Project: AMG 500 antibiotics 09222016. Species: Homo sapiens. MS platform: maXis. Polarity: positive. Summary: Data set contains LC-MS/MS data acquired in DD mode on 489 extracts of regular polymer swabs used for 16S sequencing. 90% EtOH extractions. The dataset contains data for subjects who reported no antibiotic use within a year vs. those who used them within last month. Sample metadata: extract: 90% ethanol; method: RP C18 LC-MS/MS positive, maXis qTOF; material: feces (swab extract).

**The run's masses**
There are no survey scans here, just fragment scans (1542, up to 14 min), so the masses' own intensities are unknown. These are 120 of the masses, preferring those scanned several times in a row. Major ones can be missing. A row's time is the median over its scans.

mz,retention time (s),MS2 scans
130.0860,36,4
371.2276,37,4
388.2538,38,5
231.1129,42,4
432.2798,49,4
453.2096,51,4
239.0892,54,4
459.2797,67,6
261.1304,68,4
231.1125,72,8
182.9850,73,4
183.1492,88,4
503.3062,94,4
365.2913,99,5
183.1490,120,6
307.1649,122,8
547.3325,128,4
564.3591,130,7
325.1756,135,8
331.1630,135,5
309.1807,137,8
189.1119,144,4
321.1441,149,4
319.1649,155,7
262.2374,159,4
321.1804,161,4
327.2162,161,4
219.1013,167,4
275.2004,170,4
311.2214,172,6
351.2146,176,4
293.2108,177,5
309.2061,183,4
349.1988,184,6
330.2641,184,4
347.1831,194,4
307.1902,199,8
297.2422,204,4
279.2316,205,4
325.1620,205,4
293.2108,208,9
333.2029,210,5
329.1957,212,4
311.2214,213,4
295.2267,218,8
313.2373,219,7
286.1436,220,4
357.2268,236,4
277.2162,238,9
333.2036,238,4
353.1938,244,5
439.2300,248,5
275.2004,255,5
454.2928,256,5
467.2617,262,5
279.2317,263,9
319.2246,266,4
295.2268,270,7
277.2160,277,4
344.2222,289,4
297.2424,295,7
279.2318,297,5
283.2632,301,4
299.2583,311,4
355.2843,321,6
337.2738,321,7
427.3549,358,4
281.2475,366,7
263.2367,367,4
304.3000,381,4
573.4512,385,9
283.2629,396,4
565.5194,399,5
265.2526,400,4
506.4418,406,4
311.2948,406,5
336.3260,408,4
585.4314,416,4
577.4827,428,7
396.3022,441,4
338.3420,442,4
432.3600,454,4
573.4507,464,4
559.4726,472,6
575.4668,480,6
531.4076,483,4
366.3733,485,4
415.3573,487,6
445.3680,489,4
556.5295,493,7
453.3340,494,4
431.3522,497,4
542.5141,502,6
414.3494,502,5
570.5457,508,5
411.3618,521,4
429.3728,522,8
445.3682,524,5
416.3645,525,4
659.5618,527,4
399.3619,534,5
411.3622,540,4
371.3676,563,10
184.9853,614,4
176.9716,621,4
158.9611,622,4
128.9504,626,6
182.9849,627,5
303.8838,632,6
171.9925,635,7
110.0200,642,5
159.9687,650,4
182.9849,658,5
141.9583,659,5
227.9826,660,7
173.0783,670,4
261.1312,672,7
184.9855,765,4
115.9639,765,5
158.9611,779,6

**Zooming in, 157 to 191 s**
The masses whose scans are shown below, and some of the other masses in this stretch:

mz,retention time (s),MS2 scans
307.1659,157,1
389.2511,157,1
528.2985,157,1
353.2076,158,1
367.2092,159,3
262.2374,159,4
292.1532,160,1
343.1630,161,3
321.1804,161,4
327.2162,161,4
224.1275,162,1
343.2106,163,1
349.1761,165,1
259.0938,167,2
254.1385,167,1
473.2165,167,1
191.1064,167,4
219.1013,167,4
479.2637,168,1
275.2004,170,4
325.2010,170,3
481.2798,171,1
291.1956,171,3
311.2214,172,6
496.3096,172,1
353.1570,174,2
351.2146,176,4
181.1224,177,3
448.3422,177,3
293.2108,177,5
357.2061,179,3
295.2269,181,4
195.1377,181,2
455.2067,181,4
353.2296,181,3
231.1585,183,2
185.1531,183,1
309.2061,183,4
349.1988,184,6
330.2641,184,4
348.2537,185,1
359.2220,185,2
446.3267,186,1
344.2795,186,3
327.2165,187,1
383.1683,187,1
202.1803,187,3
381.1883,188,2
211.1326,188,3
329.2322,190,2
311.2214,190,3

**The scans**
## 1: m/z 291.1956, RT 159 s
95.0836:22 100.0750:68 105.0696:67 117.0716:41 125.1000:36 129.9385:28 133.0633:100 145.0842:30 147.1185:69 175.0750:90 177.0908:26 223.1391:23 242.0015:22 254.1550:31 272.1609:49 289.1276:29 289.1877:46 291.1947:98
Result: Best ion formula, uncertain: C18H27O3+. May be an in-source fragment. Much of the strong signal is not assigned to this ion.

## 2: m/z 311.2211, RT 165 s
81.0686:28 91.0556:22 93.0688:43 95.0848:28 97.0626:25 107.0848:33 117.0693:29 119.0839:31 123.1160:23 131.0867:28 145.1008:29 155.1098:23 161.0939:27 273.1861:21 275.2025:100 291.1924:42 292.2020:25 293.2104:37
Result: Losses from the precursor: H2O to 293.2104. By mass alone: 123.1160 C9H15+, 107.0848 C8H11+, 95.0848 C7H11+.

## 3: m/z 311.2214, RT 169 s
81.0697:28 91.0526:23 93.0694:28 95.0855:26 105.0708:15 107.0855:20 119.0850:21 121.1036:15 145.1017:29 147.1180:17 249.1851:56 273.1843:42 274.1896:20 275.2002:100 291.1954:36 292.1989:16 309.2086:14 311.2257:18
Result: The ion is C18H31O4+.
Annotated peaks:
  81.0697 C6H9+
  93.0694 C7H9+
  95.0855 C7H11+
  107.0855 C8H11+
  119.0850 C9H11+
  145.1017 C11H13+
  249.1851 C16H25O2+ (loss of C2H6O2)
  275.2002 C18H27O2+ (loss of 2 H2O)

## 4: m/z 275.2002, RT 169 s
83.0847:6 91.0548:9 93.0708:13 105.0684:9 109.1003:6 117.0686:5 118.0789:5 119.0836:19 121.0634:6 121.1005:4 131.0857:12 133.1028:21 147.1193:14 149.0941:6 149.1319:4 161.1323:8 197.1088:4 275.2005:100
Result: The ion is C18H27O2+.

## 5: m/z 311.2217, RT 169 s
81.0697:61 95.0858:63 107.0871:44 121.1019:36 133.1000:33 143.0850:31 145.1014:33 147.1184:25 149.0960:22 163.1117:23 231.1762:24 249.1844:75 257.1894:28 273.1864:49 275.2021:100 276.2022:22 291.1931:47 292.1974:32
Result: The ion is C18H31O4+.

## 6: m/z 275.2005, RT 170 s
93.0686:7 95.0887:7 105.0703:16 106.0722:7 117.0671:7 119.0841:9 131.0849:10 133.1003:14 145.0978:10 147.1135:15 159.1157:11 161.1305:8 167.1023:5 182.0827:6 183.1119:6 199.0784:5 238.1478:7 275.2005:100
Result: The ion is C18H27O2+.

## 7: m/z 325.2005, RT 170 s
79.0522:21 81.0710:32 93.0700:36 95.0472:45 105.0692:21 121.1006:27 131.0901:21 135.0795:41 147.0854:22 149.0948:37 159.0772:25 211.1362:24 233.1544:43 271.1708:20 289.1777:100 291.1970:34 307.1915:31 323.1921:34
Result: The ion is C18H29O5+.

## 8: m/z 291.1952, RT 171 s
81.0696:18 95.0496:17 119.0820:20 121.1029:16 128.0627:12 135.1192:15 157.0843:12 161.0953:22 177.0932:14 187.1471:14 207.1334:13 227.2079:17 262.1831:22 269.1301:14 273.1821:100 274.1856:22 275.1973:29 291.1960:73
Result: The ion is C18H27O3+.

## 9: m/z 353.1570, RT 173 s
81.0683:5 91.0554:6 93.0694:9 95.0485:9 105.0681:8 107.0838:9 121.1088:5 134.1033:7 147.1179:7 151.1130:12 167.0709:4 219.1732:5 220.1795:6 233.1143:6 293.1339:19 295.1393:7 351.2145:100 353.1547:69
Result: Best ion formula, uncertain: C16H26NaO7+.

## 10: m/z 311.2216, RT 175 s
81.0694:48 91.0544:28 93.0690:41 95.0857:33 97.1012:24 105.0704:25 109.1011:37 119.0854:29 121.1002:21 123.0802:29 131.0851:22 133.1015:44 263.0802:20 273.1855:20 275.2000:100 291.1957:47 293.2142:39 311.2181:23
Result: The ion is C18H31O4+.
Annotated peaks:
  81.0694 C6H9+
  91.0544 C7H7+
  93.0690 C7H9+
  95.0857 C7H11+
  97.1012 C7H13+
  105.0704 C8H9+
  109.1011 C8H13+
  119.0854 C9H11+
  121.1002 C9H13+
  123.0802 C8H11O+
  131.0851 C10H11+
  133.1015 C10H13+
  275.2000 C18H27O2+ (loss of 2 H2O)
  311.2181 C18H31O4+ precursor

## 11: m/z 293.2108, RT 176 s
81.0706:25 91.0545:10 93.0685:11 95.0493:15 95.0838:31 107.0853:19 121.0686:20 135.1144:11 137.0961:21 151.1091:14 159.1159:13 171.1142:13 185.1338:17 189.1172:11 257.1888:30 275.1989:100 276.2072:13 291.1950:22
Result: The ion is C18H29O3+.
Annotated peaks:
  81.0706 C6H9+
  91.0545 C7H7+
  95.0493 C6H7O+
  107.0853 C8H11+
  137.0961 C9H13O+
  159.1159 C12H15+
  257.1888 C18H25O+ (loss of 2 H2O)
  275.1989 C18H27O2+ (loss of H2O)
  276.2072 C18H28O2+•

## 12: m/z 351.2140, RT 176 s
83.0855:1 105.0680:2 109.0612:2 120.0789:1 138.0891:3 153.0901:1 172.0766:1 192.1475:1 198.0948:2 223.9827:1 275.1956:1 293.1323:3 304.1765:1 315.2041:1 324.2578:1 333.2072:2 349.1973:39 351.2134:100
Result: Best ion formula, uncertain: C18H32NaO5+.

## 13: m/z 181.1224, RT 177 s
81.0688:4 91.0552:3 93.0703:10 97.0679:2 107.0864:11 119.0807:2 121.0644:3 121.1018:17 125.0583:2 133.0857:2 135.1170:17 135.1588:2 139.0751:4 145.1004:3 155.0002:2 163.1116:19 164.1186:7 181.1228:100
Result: C11H17O2+; most likely C11H16O2 as [M+H]+. No structure assigned. A better scan would help confirm this.
Structure candidates for C11H16O2 [M+H]+, most likely first:
  Dihydroactinidiolide, CC1(C)CCCC2(C)OC(=O)C=C12: 26%
  7E,10-undecadien-4-olide, C=CCC=CCCC1CCC(=O)O1: 4%
  C=C1C(=O)OCC2CCCCC12C: 3%
  other: 67%
Annotated peaks:
  81.0688 C6H9+
  93.0703 C7H9+ (loss of C4H8O2)
  121.0644 C8H9O+ (loss of C3H8O)
  121.1018 C9H13+ (loss of C2H4O2)
  135.1170 C10H15+ (loss of CH2O2)
  139.0751 C8H11O2+ (loss of C3H6)
  145.1004 C11H13+ (loss of 2 H2O)
  163.1116 C11H15O+ (loss of H2O)
  164.1186 C11H16O+•
  181.1228 C11H17O2+ precursor

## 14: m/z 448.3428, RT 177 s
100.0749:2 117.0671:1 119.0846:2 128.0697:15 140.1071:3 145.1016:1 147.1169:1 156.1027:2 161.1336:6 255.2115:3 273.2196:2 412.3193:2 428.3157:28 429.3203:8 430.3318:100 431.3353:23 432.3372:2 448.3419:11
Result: The ion is C27H46NO4+.
Annotated peaks:
  128.0697 C6H10NO2+
  430.3318 C27H44NO3+ (loss of H2O)
  448.3419 C27H46NO4+ precursor

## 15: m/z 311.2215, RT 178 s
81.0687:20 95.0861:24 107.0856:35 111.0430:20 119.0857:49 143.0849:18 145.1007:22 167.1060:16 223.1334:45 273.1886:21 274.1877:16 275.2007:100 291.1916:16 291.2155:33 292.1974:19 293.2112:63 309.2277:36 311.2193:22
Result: The ion is C18H31O4+.
Annotated peaks:
  81.0687 C6H9+
  95.0861 C7H11+
  107.0856 C8H11+
  111.0430 C6H7O2+
  119.0857 C9H11+
  143.0849 C11H11+
  145.1007 C11H13+
  167.1060 C10H15O2+
  275.2007 C18H27O2+ (loss of 2 H2O)
  293.2112 C18H29O3+ (loss of H2O)
  311.2193 C18H31O4+ precursor

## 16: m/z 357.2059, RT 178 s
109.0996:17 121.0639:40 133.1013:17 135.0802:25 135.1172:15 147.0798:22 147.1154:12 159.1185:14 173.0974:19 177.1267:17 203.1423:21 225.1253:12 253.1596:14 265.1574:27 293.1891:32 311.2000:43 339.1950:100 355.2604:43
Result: C22H29O4+; most likely C22H28O4 as [M+H]+. No structure assigned.
Structure candidates for C22H28O4 [M+H]+, most likely first:
  CC(C(=O)O)C1CCC2C3CCC4=CC(=O)C=CC4(C)C3C(=O)CC12C: 8%
  CC1CC2C3CCC4=CC(=O)C=CC4(C)C3CCC2(C)C1C(=O)C(=O)O: 5%
  CC(C(=O)O)C1CCC2C3CCC4=CC(=O)C=CC4(C)C3CC(=O)C12C (in silico): 5%
  CC1CC2C3CCC4=CC(=O)C=CC4(C)C34OC4CC2(C)C1C(=O)CO: 4%
  other: 78%
Annotated peaks:
  121.0639 C8H9O+
  133.1013 C10H13+
  135.0802 C9H11O+
  135.1172 C10H15+
  147.0798 C10H11O+
  177.1267 C12H17O+
  203.1423 C14H19O+
  265.1574 C19H21O+ (loss of C3H8O3)
  293.1891 C21H25O+ (loss of CH2O2 + H2O)
  311.2000 C21H27O2+ (loss of CH2O2)
  339.1950 C22H27O3+ (loss of H2O)

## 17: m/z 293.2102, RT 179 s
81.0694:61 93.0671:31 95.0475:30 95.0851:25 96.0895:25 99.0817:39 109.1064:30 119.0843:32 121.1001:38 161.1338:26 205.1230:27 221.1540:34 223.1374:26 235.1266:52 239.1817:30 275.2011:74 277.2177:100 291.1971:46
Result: By mass alone: 95.0851 C7H11+, 81.0694 C6H9+.

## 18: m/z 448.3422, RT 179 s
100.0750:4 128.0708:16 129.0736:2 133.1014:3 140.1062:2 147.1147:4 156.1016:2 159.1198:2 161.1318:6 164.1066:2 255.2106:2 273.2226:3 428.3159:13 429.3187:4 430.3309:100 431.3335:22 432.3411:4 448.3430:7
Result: The ion is C27H46NO4+.
Annotated peaks:
  100.0750 C5H10NO+
  128.0708 C6H10NO2+
  161.1318 C12H17+
  430.3309 C27H44NO3+ (loss of H2O)

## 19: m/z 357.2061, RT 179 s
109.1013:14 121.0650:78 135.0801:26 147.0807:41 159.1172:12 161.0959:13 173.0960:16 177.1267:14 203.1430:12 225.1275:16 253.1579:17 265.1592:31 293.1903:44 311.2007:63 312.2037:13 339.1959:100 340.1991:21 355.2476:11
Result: The ion is C22H29O4+.
Annotated peaks:
  109.1013 C8H13+
  121.0650 C8H9O+
  135.0801 C9H11O+
  147.0807 C10H11O+
  159.1172 C12H15+
  161.0959 C11H13O+
  173.0960 C12H13O+
  177.1267 C12H17O+
  203.1430 C14H19O+
  225.1275 C16H17O+
  253.1579 C18H21O+
  265.1592 C19H21O+ (loss of C3H8O3)
  293.1903 C21H25O+ (loss of CH2O2 + H2O)
  311.2007 C21H27O2+ (loss of CH2O2)
  339.1959 C22H27O3+ (loss of H2O)

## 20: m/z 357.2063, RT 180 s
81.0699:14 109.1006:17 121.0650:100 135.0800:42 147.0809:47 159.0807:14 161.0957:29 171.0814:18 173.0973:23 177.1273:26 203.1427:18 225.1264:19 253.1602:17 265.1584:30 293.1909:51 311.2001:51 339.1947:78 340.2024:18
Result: C22H29O4+; most likely C22H28O4 as [M+H]+. No structure assigned. Class: Steroids and steroid derivatives.
Structure candidates for C22H28O4 [M+H]+, most likely first:
  CC(C(=O)O)C1CCC2C3CCC4=CC(=O)C=CC4(C)C3C(=O)CC12C: 8%
  CC1CC2C3CCC4=CC(=O)C=CC4(C)C3CCC2(C)C1C(=O)C(=O)O: 5%
  CC(C(=O)O)C1CCC2C3CCC4=CC(=O)C=CC4(C)C3CC(=O)C12C (in silico): 5%
  CC1CC2C3CCC4=CC(=O)C=CC4(C)C34OC4CC2(C)C1C(=O)CO: 4%
  other: 78%
Annotated peaks:
  81.0699 C6H9+
  109.1006 C8H13+
  121.0650 C8H9O+
  135.0800 C9H11O+
  147.0809 C10H11O+
  159.0807 C11H11O+
  161.0957 C11H13O+
  177.1273 C12H17O+
  203.1427 C14H19O+
  225.1264 C16H17O+
  265.1584 C19H21O+ (loss of C3H8O3)
  311.2001 C21H27O2+ (loss of CH2O2)
  339.1947 C22H27O3+ (loss of H2O)
  340.2024 C22H28O3+•

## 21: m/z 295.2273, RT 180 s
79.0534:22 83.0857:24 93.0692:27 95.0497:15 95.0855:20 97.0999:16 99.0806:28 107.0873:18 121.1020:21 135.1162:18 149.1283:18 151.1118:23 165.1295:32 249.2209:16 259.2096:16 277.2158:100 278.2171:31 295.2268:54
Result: The ion is C18H31O3+.
Annotated peaks:
  79.0534 C6H7+
  83.0857 C6H11+
  93.0692 C7H9+
  95.0497 C6H7O+
  95.0855 C7H11+
  99.0806 C6H11O+
  135.1162 C10H15+
  151.1118 C10H15O+
  249.2209 C17H29O+ (loss of CH2O2)
  277.2158 C18H29O2+ (loss of H2O)
  295.2268 C18H31O3+ precursor

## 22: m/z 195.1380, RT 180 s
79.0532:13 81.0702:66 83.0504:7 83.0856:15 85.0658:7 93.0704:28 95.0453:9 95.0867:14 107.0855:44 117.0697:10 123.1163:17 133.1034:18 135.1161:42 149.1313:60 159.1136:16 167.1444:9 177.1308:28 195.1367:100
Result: The ion is C12H19O2+.
Annotated peaks:
  79.0532 C6H7+
  81.0702 C6H9+
  83.0856 C6H11+
  93.0704 C7H9+
  107.0855 C8H11+ (loss of C4H8O2)
  117.0697 C9H9+
  123.1163 C9H15+ (loss of C3H4O2)
  135.1161 C10H15+ (loss of C2H4O2)
  149.1313 C11H17+ (loss of CH2O2)
  195.1367 C12H19O2+ precursor

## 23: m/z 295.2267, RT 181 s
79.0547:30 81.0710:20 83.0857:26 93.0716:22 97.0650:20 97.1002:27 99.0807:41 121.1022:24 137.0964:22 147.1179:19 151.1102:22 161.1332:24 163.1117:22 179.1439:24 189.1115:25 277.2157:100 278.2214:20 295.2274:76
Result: The ion is C18H31O3+.
Annotated peaks:
  79.0547 C6H7+
  83.0857 C6H11+
  97.0650 C6H9O+
  97.1002 C7H13+
  99.0807 C6H11O+
  137.0964 C9H13O+
  163.1117 C11H15O+
  277.2157 C18H29O2+ (loss of H2O)
  295.2274 C18H31O3+ precursor

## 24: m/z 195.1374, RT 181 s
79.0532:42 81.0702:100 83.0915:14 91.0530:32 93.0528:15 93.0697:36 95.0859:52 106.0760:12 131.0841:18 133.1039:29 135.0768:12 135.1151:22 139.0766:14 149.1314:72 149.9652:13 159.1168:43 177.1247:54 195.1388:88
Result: The ion is C12H19O2+.
Annotated peaks:
  79.0532 C6H7+
  81.0702 C6H9+
  93.0697 C7H9+
  95.0859 C7H11+
  149.1314 C11H17+ (loss of CH2O2)
  159.1168 C12H15+ (loss of 2 H2O)
  195.1388 C12H19O2+ precursor

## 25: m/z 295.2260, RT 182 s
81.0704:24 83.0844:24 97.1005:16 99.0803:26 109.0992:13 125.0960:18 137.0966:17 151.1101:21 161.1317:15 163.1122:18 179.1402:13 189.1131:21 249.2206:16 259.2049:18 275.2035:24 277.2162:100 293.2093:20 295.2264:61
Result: The ion is C18H31O3+.
Annotated peaks:
  81.0704 C6H9+
  83.0844 C6H11+
  97.1005 C7H13+
  99.0803 C6H11O+
  125.0960 C8H13O+
  137.0966 C9H13O+
  161.1317 C12H17+
  163.1122 C11H15O+
  249.2206 C17H29O+ (loss of CH2O2)
  259.2049 C18H27O+ (loss of 2 H2O)
  277.2162 C18H29O2+ (loss of H2O)
  295.2264 C18H31O3+ precursor

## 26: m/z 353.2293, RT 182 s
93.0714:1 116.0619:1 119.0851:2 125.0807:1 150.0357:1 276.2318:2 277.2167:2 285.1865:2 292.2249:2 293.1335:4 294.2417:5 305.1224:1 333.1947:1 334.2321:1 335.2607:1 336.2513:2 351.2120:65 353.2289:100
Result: Best ion formula, uncertain: C18H34NaO5+.

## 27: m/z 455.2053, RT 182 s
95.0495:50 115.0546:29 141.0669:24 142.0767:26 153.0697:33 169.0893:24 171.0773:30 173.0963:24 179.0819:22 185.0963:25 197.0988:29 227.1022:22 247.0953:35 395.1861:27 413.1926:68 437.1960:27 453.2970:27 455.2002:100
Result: Losses from the precursor: C2H2O to 413.1926. By mass alone: 115.0546 C9H7+, 95.0495 C6H7O+.

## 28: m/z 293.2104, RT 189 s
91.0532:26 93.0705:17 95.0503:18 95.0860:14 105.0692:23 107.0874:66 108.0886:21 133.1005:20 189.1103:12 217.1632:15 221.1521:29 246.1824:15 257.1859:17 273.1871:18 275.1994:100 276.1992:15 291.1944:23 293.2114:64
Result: The ion is C18H29O3+.

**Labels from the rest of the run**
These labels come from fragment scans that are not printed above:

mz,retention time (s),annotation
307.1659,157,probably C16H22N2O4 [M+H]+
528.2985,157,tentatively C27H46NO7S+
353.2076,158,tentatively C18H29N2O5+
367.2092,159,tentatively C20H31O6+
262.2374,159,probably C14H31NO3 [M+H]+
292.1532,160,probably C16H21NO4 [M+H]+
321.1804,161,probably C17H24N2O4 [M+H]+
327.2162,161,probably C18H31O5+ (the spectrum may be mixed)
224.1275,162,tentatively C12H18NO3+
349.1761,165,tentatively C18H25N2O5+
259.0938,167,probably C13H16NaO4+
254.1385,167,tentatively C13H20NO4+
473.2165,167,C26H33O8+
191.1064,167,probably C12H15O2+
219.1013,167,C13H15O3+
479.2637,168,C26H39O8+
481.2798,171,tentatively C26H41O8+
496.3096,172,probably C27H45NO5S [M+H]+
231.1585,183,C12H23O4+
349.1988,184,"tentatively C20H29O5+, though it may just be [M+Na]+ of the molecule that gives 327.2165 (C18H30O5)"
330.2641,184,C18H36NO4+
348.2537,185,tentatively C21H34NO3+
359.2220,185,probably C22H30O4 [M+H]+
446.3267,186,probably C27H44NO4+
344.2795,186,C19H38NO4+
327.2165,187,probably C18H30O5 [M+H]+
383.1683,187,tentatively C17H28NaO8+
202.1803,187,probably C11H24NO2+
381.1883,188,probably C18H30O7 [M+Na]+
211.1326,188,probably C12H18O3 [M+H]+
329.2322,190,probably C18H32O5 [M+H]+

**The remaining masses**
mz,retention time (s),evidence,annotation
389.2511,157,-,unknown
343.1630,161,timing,probably [M+Na]+ of the molecule that gives 321.1804 (C17H24N2O4)
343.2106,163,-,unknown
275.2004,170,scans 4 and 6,probably C18H27O2+
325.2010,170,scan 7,probably C18H29O5+
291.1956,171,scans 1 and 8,tentatively C18H27O3+ (the spectrum may be mixed)
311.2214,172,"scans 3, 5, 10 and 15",C18H31O4+
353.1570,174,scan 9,tentatively C16H26NaO7+
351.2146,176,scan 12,tentatively C18H32NaO5+
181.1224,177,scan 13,probably C11H16O2 [M+H]+
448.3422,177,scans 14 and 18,C27H46NO4+
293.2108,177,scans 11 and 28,C18H29O3+
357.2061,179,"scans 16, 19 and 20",probably C22H28O4 [M+H]+
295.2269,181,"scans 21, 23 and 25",C18H31O3+
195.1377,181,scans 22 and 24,C12H19O2+
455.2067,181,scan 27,unknown
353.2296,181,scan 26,tentatively C18H34NaO5+
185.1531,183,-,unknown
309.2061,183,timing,probably [M+H-H2O]+ of the molecule that gives 327.2165 (C18H30O5)
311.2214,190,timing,probably [M+H-H2O]+ of the molecule that gives 329.2322 (C18H32O5)

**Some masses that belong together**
- At 161 s, 2 masses probably come from one molecule, C17H24N2O4: 321.1804 [M+H]+ and 343.1630 [M+Na]+.
- At 187 s, 2 masses probably come from one molecule, C18H30O5: 327.2165 [M+H]+ and 309.2061 [M+H-H2O]+.
- At 190 s, 2 masses probably come from one molecule, C18H32O5: 329.2322 [M+H]+ and 311.2214 [M+H-H2O]+.